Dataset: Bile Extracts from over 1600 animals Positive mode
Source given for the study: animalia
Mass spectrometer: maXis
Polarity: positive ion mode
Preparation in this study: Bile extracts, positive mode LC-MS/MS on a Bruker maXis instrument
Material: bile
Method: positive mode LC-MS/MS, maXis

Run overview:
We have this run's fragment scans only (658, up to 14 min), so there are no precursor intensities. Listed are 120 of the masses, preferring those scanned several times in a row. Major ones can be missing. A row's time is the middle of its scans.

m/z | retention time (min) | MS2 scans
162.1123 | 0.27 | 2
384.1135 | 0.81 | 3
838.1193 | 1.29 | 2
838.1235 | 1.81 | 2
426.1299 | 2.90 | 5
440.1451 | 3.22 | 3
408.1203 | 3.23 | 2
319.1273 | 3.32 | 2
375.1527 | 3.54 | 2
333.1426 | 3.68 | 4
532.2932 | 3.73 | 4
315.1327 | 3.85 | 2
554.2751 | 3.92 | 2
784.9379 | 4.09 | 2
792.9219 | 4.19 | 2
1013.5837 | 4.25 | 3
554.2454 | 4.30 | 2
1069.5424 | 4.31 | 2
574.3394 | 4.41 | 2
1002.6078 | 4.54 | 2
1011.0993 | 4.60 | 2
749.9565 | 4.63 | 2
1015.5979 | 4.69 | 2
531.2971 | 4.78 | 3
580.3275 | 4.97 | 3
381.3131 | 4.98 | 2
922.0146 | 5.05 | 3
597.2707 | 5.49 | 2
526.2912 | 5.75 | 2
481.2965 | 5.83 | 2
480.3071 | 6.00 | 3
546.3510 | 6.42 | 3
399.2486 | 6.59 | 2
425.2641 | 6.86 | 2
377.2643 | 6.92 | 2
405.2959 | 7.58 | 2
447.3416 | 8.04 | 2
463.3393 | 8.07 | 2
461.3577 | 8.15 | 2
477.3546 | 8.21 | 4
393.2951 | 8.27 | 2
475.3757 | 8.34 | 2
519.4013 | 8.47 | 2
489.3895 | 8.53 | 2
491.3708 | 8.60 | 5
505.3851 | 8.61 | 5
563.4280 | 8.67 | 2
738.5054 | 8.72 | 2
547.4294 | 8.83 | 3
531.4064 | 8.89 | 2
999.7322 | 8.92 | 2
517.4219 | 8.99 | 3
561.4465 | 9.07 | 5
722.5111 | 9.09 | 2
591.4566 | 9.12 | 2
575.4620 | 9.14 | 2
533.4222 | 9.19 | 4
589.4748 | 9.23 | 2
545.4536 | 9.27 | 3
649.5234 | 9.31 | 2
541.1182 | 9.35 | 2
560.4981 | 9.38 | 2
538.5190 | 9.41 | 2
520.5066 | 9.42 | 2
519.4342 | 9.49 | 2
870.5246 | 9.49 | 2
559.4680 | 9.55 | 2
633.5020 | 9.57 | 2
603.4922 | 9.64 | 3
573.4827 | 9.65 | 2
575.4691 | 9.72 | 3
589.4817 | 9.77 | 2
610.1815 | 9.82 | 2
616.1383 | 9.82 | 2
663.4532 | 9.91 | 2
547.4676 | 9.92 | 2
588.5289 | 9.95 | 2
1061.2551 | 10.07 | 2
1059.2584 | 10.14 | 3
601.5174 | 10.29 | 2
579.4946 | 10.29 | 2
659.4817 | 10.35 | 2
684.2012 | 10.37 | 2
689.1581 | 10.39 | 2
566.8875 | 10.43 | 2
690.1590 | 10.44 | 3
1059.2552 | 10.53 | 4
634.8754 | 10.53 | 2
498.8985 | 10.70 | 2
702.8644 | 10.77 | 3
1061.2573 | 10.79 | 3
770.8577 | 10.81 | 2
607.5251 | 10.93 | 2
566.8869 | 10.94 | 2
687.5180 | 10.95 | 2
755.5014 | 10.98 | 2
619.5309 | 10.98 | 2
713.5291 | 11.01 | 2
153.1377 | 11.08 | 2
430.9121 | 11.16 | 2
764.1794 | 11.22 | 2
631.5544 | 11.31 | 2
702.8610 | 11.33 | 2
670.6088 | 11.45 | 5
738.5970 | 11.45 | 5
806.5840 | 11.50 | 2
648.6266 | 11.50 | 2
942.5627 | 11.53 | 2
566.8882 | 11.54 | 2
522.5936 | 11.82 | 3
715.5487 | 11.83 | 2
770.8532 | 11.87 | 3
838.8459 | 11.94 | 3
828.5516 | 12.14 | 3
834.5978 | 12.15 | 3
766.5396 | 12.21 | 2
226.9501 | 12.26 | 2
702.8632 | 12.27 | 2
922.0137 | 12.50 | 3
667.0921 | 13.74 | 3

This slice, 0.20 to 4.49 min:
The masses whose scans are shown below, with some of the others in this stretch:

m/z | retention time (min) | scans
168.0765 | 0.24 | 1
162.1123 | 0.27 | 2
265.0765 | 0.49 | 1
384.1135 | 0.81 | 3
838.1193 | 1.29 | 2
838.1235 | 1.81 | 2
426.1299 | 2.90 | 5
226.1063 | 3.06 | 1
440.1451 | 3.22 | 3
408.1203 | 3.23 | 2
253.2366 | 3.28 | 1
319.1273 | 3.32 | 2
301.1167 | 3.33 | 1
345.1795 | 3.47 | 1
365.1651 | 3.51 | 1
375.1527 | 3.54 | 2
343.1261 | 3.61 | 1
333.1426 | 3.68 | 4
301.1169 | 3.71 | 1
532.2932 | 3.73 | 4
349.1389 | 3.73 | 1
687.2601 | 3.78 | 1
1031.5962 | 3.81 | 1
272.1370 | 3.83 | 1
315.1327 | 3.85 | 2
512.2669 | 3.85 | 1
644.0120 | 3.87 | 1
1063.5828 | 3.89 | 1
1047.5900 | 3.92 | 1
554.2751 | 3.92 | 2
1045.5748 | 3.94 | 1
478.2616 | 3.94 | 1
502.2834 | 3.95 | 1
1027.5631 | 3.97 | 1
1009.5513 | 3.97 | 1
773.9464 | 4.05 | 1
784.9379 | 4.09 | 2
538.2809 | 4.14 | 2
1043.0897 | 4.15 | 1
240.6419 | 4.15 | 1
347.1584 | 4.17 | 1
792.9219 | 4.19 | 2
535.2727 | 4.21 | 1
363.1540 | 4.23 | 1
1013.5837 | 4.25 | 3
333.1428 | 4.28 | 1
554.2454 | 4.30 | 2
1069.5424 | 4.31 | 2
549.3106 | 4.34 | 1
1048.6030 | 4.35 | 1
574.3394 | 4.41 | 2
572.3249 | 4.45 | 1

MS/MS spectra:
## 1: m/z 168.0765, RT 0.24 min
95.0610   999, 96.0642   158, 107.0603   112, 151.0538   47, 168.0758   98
Ion C7H10N3O2+, likely [M+H]+ of C7H9N3O2; structure open. Estimated probability 0.98.
Peak formulas, by exact mass:
- m/z 95.0610 C5H7N2+
- m/z 107.0603 C6H7N2+
- m/z 168.0758 C7H10N3O2+ precursor
Possible structures for C7H9N3O2 [M+H]+ (probability):
- Spinacine, O=C(O)C1Cc2[nH]cnc2CN1 0.44
- 2-amino-3-pyridazin-4-ylpropanoic acid, NC(Cc1ccnnc1)C(=O)O 0.04
- other 0.52

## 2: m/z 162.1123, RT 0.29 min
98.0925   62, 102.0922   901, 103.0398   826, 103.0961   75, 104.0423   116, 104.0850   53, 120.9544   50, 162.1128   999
Ion formula C7H16NO3+; adduct and structure open. Estimated probability 1.00.
Peak formulas, by exact mass:
- m/z 102.0922 C5H12NO+
- m/z 103.0398 C4H7O3+
- m/z 162.1128 C7H16NO3+ precursor

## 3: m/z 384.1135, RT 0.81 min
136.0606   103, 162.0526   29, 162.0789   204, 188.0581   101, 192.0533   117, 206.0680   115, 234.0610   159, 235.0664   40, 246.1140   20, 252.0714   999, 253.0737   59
[M+H]+, C14H17N5O8, O=C(O)CC(Nc1ncnc2c1ncn2C1OC(CO)C(O)C1O)C(=O)O, S-N6-succinyladenosine [level 2] A positional isomer or stereoisomer could give the same spectrum.
Peak formulas, by exact mass:
- m/z 162.0789 C9H10N2O+•
- m/z 188.0581 C10H8N2O2+•
- m/z 192.0533 C9H8N2O3+•

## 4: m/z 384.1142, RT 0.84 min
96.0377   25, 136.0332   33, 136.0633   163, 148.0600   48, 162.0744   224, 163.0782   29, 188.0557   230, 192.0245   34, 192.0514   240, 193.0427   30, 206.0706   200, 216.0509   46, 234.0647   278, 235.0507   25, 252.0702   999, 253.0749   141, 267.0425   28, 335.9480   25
C14H17N5O8, seen as [M+H]+. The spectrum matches S-N6-succinyladenosine, O=C(O)CC(Nc1ncnc2c1ncn2C1OC(CO)C(O)C1O)C(=O)O (MSI level 2).
Peak formulas, by exact mass:
- m/z 136.0633 C7H8N2O+•
- m/z 148.0600 C5H10NO4+
- m/z 192.0514 C7H6N5O2+
- m/z 206.0706 C13H8N3+
- m/z 234.0647 C11H10N2O4+•

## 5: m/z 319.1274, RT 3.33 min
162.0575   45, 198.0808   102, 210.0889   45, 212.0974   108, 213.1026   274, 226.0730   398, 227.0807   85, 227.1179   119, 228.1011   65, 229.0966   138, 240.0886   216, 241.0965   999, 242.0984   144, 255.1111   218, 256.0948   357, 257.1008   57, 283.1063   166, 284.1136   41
Ion C16H19N2O5+, likely [M+H]+ of C16H18N2O5; structure open. Estimated probability 0.94.
Peak formulas, by exact mass:
- m/z 213.1026 C13H13N2O+
- m/z 226.0730 C13H10N2O2+•
- m/z 227.0807 C13H11N2O2+
- m/z 227.1179 C14H15N2O+
- m/z 228.1011 C14H14NO2+
- m/z 229.0966 C13H13N2O2+
- m/z 240.0886 C14H12N2O2+•
- m/z 241.0965 C14H13N2O2+
- m/z 255.1111 C15H15N2O2+
- m/z 256.0948 C15H14NO3+
- m/z 283.1063 C16H15N2O3+
Possible structures for C16H18N2O5 [M+H]+ (probability):
- C=CC1=C(C)C(O)(C=C2NC(=O)C(CCC(=O)O)=C2C)NC1=O 0.10
- C=CC1=C(C)C(=O)NC1(O)C=C1NC(=O)C(CCC(=O)O)=C1C 0.08
- C=CC1=C(C)C(=O)NC1=CC1(O)NC(=O)C(CCC(=O)O)=C1C 0.05
- other 0.77

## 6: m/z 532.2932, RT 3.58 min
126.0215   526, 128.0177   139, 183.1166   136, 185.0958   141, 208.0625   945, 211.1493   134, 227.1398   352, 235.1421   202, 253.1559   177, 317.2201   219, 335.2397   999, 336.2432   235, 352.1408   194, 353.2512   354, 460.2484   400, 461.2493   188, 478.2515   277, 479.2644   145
Ion formula C26H46NO8S+; adduct and structure open. Estimated probability 1.00.
Peak formulas, by exact mass:
- m/z 126.0215 C2H8NO3S+
- m/z 128.0177 CH6NO6+
- m/z 183.1166 C14H15+
- m/z 185.0958 C13H13O+
- m/z 208.0625 C7H14NO4S+
- m/z 211.1493 C13H23S+
- m/z 352.1408 C14H26NO7S+
- m/z 460.2484 C26H38NO4S+
- m/z 479.2644 C23H43O8S+

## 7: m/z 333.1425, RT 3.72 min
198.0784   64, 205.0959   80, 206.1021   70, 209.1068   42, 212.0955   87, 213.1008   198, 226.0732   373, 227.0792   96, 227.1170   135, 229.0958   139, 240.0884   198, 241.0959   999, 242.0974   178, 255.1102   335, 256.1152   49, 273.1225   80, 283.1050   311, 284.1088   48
Ion C17H21N2O5+, likely [M+H]+ of C17H20N2O5; structure open. Estimated probability 0.93.
Peak formulas, by exact mass:
- m/z 205.0959 C11H13N2O2+
- m/z 206.1021 C8H16NO5+
- m/z 209.1068 C14H13N2+
- m/z 213.1008 C13H13N2O+
- m/z 226.0732 C13H10N2O2+•
- m/z 227.1170 C14H15N2O+
- m/z 229.0958 C13H13N2O2+
- m/z 240.0884 C14H12N2O2+•
- m/z 241.0959 C14H13N2O2+
- m/z 273.1225 C15H17N2O3+
- m/z 283.1050 C16H15N2O3+

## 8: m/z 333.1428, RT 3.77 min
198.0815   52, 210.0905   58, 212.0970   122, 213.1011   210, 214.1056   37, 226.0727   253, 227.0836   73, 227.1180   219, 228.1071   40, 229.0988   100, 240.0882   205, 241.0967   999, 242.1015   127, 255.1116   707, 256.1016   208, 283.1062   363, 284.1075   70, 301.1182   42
Ion C17H21N2O5+, likely [M+H]+ of C17H20N2O5; structure open. Estimated probability 0.92.
Peak formulas, by exact mass:
- m/z 210.0905 C14H12NO+
- m/z 213.1011 C13H13N2O+
- m/z 226.0727 C13H10N2O2+•
- m/z 227.1180 C14H15N2O+
- m/z 240.0882 C14H12N2O2+•
- m/z 241.0967 C14H13N2O2+
- m/z 255.1116 C15H15N2O2+
- m/z 283.1062 C16H15N2O3+
- m/z 301.1182 C16H17N2O4+

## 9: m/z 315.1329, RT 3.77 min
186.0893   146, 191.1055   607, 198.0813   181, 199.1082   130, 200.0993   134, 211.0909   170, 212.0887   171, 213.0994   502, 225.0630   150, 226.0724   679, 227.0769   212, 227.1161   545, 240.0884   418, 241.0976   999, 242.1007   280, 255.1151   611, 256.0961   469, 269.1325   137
Ion C17H19N2O4+, likely [M+H]+ of C17H18N2O4; structure open. Estimated probability 0.90.
Peak formulas, by exact mass:
- m/z 191.1055 C12H15O2+
- m/z 199.1082 C9H15N2O3+
- m/z 213.0994 C10H15NO4+•
- m/z 226.0724 C13H10N2O2+•
- m/z 227.1161 C14H15N2O+
- m/z 240.0884 C14H12N2O2+•
- m/z 241.0976 C14H13N2O2+
- m/z 256.0961 C15H14NO3+
Possible structures for C17H18N2O4 [M+H]+ (probability):
- DMCM, CCc1c(C(=O)OC)ncc2[nH]c3cc(OC)c(OC)cc3c12 0.11
- other 0.89

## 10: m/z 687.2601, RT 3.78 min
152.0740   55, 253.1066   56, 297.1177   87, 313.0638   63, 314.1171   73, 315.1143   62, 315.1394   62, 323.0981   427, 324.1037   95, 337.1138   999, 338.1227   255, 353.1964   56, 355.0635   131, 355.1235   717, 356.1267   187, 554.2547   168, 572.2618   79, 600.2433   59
Tentative composition C34H40N4NaO10+. Another ion of the same compound would help confirm this. Estimated probability 0.67.

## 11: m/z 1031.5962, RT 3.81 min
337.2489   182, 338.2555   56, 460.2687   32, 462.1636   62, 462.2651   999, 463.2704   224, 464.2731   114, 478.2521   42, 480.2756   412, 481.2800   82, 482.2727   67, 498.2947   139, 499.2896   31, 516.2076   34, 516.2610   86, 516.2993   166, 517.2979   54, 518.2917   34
Ion formula C52H91N2O14S2+; adduct and structure open. Estimated probability 1.00.

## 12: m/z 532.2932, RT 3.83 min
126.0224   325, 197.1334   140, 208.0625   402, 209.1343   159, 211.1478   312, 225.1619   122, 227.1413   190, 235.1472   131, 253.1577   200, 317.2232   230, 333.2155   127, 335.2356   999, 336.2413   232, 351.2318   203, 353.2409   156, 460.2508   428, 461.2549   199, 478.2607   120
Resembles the [M+H]+ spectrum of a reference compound (CC(CCC(=O)NCCS(=O)(=O)O)C1CCC2C3C(O)CC4CC(=O)CCC4(C)C3CC(O)C12C, m/z 514.2833); the precursor differs by +H2O. Ion formula C26H46NO8S+. Most simply water added: a hydrated form, or a less dehydrated ion of the same compound, position undetermined. The scaffold is a hypothesis.
Peak formulas, by exact mass:
- m/z 126.0224 C2H8NO3S+
- m/z 197.1334 C15H17+
- m/z 208.0625 C7H14NO4S+
- m/z 209.1343 C13H21S+
- m/z 211.1478 C16H19+
- m/z 225.1619 C17H21+
- m/z 227.1413 C16H19O+
- m/z 235.1472 C18H19+
- m/z 253.1577 C18H21O+
- m/z 317.2232 C24H29+
- m/z 335.2356 C24H31O+
- m/z 460.2508 C26H38NO4S+
- m/z 478.2607 C26H40NO5S+

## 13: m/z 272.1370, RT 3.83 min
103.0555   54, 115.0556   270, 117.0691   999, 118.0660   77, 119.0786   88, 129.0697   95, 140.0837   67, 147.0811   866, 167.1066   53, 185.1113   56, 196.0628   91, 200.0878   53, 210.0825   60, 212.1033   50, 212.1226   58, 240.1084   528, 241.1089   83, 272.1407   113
Ion formula C15H18N3O2+; adduct and structure open. Estimated probability 0.92.
Peak formulas, by exact mass:
- m/z 117.0691 C9H9+
- m/z 118.0660 C8H8N+
- m/z 129.0697 C10H9+
- m/z 147.0811 C10H11O+
- m/z 167.1066 C10H15O2+
- m/z 272.1407 C15H18N3O2+ precursor

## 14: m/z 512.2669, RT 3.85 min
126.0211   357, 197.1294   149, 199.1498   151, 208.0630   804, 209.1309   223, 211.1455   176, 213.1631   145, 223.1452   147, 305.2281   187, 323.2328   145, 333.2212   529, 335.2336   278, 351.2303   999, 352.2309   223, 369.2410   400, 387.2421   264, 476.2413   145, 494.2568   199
Ion formula C26H42NO7S+; adduct and structure open. Estimated probability 0.99.
Peak formulas, by exact mass:
- m/z 126.0211 C2H8NO3S+
- m/z 199.1498 C12H23S+
- m/z 208.0630 C7H14NO4S+
- m/z 209.1309 C16H17+
- m/z 213.1631 C16H21+
- m/z 305.2281 C20H33S+
- m/z 333.2212 C24H29O+
- m/z 335.2336 C24H31O+
- m/z 351.2303 C24H31O2+
- m/z 369.2410 C24H33O3+
- m/z 494.2568 C26H40NO6S+
Possible structures (probability):
- CC(CCC(=O)NCCS(=O)(=O)O)C1CCC2C3C(O)C(O)C4CC(=O)CCC4(C)C3CC(O)C12C as [M+H-H2O]+ 0.06
- CC(CCC(=O)NCCS(=O)(=O)O)C1CCC2C3C(=O)CC4CC(=O)CCC4(C)C3CC(O)C12C as [M+H]+ (in silico) 0.05
- other 0.89

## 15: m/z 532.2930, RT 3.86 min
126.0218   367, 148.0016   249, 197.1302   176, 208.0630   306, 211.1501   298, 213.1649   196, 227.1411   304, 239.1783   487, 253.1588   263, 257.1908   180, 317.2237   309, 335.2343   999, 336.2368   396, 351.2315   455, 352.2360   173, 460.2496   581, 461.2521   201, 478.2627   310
Ion C26H46NO8S+, likely [M+H]+ of C26H45NO8S; structure open. Estimated probability 0.94.
Peak formulas, by exact mass:
- m/z 126.0218 C2H8NO3S+
- m/z 208.0630 C7H14NO4S+
- m/z 211.1501 C13H23S+
- m/z 213.1649 C16H21+
- m/z 227.1411 C16H19O+
- m/z 239.1783 C18H23+
- m/z 253.1588 C18H21O+
- m/z 317.2237 C24H29+
- m/z 335.2343 C24H31O+
- m/z 351.2315 C24H31O2+
- m/z 460.2496 C26H38NO4S+
- m/z 478.2627 C26H40NO5S+
Possible structures for C26H45NO8S [M+H]+ (probability):
- CC(CCC(=O)NCCS(=O)(=O)O)C1CCC2(O)C3C(O)CC4CC(O)CC(O)C4(C)C3CCC12C 0.04
- CC(CCC(=O)NCCS(=O)(=O)O)C1CCC2C3C(O)C(O)C4CC(O)CCC4(C)C3CC(O)C12C (in silico) 0.03
- CC(CCC(=O)NCCS(=O)(=O)O)C1CCC2C3C(O)CC4CC(O)CC(O)C4(C)C3CC(O)C12C (in silico) 0.03
- other 0.90

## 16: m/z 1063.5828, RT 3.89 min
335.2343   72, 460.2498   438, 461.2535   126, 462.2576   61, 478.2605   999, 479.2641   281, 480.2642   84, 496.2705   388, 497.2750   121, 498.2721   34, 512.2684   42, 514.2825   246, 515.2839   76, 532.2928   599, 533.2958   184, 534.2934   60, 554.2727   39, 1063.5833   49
Ion formula C52H91N2O16S2+; adduct and structure open. Estimated probability 0.94. Class: Steroids and steroid derivatives.

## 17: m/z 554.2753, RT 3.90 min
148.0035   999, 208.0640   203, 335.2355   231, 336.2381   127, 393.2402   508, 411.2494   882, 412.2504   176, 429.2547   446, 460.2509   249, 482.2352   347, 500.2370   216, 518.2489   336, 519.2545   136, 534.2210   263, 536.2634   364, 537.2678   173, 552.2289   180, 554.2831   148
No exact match. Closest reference: Taurocholic acid, CC(CCC(=O)NCCS(=O)(=O)O)C1CCC2C3C(O)CC4CC(O)CCC4(C)C3CC(O)C12C ([M+Na]+ 538.2809), shifted by +15.9949 (+O). Ion C26H45NNaO8S+, neutral C26H45NO8S. The formula is firmer than the structure.
Peak formulas, by exact mass:
- m/z 208.0640 C7H14NO4S+
- m/z 429.2547 C22H39NO5S+•
- m/z 536.2634 C26H43NNaO7S+

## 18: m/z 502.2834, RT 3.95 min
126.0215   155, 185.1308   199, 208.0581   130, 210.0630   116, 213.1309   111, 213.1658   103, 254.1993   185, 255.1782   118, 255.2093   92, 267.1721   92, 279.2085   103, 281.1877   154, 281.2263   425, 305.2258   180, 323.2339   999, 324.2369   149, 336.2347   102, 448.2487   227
Level 3: C25H43NO7S | [M+H]+ | CC(CC(=O)NCCS(=O)(=O)O)C1CCC2C3C(O)CC4CC(O)CCC4(C)C3CC(O)C12C or isomer.
Peak formulas, by exact mass:
- m/z 126.0215 C2H8NO3S+
- m/z 185.1308 C14H17+
- m/z 213.1309 C12H21OS+
- m/z 213.1658 C13H25S+
- m/z 267.1721 C19H23O+
- m/z 305.2258 C23H29+
- m/z 323.2339 C23H31O+
- m/z 448.2487 C25H38NO4S+

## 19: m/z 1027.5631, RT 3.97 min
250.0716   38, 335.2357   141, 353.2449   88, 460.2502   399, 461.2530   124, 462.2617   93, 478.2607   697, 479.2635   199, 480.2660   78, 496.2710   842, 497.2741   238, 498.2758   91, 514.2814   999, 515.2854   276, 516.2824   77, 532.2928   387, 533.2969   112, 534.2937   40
Ion formula C52H87N2O14S2+; adduct and structure open. Estimated probability 0.99. Class: Steroids and steroid derivatives.
Peak formulas, by exact mass:
- m/z 462.2617 C29H36NO4+

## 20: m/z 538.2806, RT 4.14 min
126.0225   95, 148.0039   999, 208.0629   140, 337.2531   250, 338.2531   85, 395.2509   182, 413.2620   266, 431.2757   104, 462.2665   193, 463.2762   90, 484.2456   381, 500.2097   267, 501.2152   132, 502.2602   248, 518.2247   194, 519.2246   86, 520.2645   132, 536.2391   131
Ion formula C26H45NNaO7S+; adduct and structure open. Estimated probability 0.99.
Peak formulas, by exact mass:
- m/z 126.0225 C2H8NO3S+
- m/z 148.0039 C2H7NNaO3S+
- m/z 208.0629 C7H14NO4S+
- m/z 338.2531 C16H36NO6+
- m/z 395.2509 C22H37NO3S+•
- m/z 413.2620 C24H38NaO4+

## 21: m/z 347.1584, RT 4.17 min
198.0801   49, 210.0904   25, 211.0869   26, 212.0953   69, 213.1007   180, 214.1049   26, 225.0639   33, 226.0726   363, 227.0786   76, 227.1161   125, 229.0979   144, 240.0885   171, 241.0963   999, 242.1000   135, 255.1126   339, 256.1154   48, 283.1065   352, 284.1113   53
Ion C18H23N2O5+, likely [M+H]+ of C18H22N2O5; structure open. Estimated probability 0.95.
Peak formulas, by exact mass:
- m/z 213.1007 C13H13N2O+
- m/z 226.0726 C13H10N2O2+•
- m/z 227.1161 C14H15N2O+
- m/z 229.0979 C13H13N2O2+
- m/z 240.0885 C14H12N2O2+•
- m/z 241.0963 C14H13N2O2+
- m/z 255.1126 C15H15N2O2+
- m/z 283.1065 C16H15N2O3+

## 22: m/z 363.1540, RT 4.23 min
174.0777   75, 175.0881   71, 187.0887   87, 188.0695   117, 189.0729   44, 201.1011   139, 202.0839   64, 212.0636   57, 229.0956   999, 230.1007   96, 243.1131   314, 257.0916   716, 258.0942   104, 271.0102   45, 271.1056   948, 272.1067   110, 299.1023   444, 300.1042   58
Tentative composition C18H23N2O6+. Estimated probability 0.67.
Peak formulas, by exact mass:
- m/z 188.0695 C11H10NO2+
- m/z 201.1011 C12H13N2O+
- m/z 229.0956 C13H13N2O2+
- m/z 243.1131 C14H15N2O2+
- m/z 257.0916 C14H13N2O3+
- m/z 271.1056 C15H15N2O3+
- m/z 299.1023 C16H15N2O4+

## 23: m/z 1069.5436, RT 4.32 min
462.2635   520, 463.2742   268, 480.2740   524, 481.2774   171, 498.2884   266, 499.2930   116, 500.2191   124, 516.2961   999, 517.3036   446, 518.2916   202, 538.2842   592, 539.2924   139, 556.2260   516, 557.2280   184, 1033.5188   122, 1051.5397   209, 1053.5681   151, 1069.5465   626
Ion formula C52H90KN2O14S2+; adduct and structure open. Another ion of the same compound would help confirm this. Estimated probability 0.93.
Peak formulas, by exact mass:
- m/z 1033.5188 C52H86KN2O12S2+
- m/z 1051.5397 C52H88KN2O13S2+
- m/z 1069.5465 C52H90KN2O14S2+ precursor

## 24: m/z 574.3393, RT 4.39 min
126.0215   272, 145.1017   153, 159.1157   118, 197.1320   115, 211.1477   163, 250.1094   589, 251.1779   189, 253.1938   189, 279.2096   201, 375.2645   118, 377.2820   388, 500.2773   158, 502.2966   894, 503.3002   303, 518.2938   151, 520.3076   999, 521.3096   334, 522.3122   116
Ion C29H52NO8S+, likely [M+H]+ of C29H51NO8S; structure open. Estimated probability 0.94.
Peak formulas, by exact mass:
- m/z 126.0215 C2H8NO3S+
- m/z 145.1017 C11H13+
- m/z 159.1157 C12H15+
- m/z 197.1320 C15H17+
- m/z 211.1477 C16H19+
- m/z 250.1094 C10H20NO4S+
- m/z 251.1779 C19H23+
- m/z 253.1938 C19H25+
- m/z 279.2096 C21H27+
- m/z 375.2645 C27H35O+
- m/z 377.2820 C27H37O+
- m/z 500.2773 C26H44O7S+•
- m/z 502.2966 C29H44NO4S+
- m/z 520.3076 C29H46NO5S+

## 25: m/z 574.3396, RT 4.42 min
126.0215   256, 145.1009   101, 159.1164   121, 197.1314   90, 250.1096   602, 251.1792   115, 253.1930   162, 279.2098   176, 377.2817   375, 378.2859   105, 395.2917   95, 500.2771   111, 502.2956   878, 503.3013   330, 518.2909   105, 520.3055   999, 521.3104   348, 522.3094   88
Ion C29H52NO8S+, likely [M+H]+ of C29H51NO8S; structure open. Estimated probability 0.94.
Peak formulas, by exact mass:
- m/z 126.0215 C2H8NO3S+
- m/z 145.1009 C11H13+
- m/z 159.1164 C12H15+
- m/z 197.1314 C15H17+
- m/z 250.1096 C10H20NO4S+
- m/z 251.1792 C19H23+
- m/z 253.1930 C19H25+
- m/z 279.2098 C21H27+
- m/z 377.2817 C27H37O+
- m/z 395.2917 C27H39O2+
- m/z 500.2771 C26H44O7S+•
- m/z 502.2956 C29H44NO4S+
- m/z 520.3055 C29H46NO5S+

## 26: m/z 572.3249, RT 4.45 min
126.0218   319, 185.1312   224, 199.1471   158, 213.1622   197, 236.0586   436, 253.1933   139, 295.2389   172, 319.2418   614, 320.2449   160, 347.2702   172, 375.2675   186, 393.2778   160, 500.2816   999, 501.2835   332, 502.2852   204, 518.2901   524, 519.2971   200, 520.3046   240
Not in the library, but it fragments like a known compound (CC(CCC(O)C(C)C(=O)NCCS(=O)(=O)O)C1CCC2C3C(O)CC4CC(O)CCC4(C)C3CC(O)C12C) offset by -2.0157 = -H2. Ion C29H50NO8S+, neutral C29H49NO8S. Likely change: two fewer hydrogens (one more ring or double bond). The formula is firmer than the structure.
Peak formulas, by exact mass:
- m/z 126.0218 C2H8NO3S+
- m/z 185.1312 C14H17+
- m/z 199.1471 C15H19+
- m/z 213.1622 C16H21+
- m/z 236.0586 C8H14NO5S+
- m/z 253.1933 C19H25+
- m/z 347.2702 C26H35+
- m/z 375.2675 C27H35O+
- m/z 393.2778 C27H37O2+
- m/z 500.2816 C29H42NO4S+
- m/z 518.2901 C29H44NO5S+
- m/z 519.2971 C26H47O8S+

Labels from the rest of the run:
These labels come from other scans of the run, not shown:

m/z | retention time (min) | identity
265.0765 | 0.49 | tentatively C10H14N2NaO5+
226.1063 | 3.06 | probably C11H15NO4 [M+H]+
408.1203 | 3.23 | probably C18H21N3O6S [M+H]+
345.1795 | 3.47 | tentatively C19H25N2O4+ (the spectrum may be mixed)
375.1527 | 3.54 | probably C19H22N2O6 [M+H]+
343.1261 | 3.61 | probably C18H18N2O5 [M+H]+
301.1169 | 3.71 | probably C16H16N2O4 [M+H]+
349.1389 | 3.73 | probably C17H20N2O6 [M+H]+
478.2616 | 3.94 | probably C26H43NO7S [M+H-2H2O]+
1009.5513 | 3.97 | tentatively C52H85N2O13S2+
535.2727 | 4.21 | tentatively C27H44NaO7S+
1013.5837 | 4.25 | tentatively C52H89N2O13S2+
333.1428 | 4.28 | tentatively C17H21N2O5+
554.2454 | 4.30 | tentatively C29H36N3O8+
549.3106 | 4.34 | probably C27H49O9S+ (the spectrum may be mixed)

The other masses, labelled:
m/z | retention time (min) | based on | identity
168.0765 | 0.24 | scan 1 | probably C7H9N3O2 [M+H]+
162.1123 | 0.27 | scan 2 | C7H16NO3+
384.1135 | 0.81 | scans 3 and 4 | putatively S-N6-succinyladenosine, C14H17N5O8 [M+H]+
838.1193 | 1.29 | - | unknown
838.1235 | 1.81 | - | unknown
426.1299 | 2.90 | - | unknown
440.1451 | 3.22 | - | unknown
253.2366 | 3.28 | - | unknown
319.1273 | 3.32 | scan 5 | probably C16H18N2O5 [M+H]+
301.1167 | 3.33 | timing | probably [M+H-H2O]+ of the molecule that gives 319.1273 (C16H18N2O5)
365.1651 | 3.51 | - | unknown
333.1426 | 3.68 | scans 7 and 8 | probably C17H20N2O5 [M+H]+
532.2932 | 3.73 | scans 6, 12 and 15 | probably C26H45NO8S [M+H]+
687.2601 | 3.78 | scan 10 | tentatively C34H40N4NaO10+
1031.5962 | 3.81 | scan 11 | C52H91N2O14S2+
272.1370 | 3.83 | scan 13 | C15H18N3O2+
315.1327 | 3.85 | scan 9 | probably C17H18N2O4 [M+H]+
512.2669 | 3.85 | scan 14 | C26H42NO7S+
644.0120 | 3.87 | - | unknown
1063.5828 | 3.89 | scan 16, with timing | probably [2M+H]+ of the molecule that gives 554.2751 (C26H45NO8S)
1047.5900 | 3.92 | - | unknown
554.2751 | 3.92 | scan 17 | probably C26H45NO8S [M+Na]+
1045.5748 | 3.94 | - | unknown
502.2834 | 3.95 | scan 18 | tentatively CC(CC(=O)NCCS(=O)(=O)O)C1CCC2C3C(O)CC4CC(O)CCC4(C)C3CC(O)C12C or an isomer, C25H43NO7S [M+H]+
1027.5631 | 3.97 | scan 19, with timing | probably [2M+H]+ of the molecule that gives 478.2616 (C26H43NO7S)
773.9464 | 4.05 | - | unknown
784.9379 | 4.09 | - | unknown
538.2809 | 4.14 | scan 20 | C26H45NNaO7S+
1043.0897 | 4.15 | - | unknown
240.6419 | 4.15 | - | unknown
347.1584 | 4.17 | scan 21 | probably C18H22N2O5 [M+H]+
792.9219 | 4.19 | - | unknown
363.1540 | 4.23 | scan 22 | tentatively C18H23N2O6+
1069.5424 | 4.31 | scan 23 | probably C52H90KN2O14S2+
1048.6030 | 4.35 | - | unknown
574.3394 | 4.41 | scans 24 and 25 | probably C29H51NO8S [M+H]+
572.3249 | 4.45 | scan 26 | C29H50NO8S+

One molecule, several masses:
- At 3.32 min, 2 masses probably come from one molecule, C16H18N2O5: 319.1273 [M+H]+ and 301.1167 [M+H-H2O]+.
- At 3.92 min, 2 masses probably come from one molecule, C26H45NO8S: 554.2751 [M+Na]+ and 1063.5828 [2M+H]+.
- At 3.94 min, 2 masses probably come from one molecule, C26H43NO7S: 478.2616 [M+H-2H2O]+ and 1027.5631 [2M+H]+.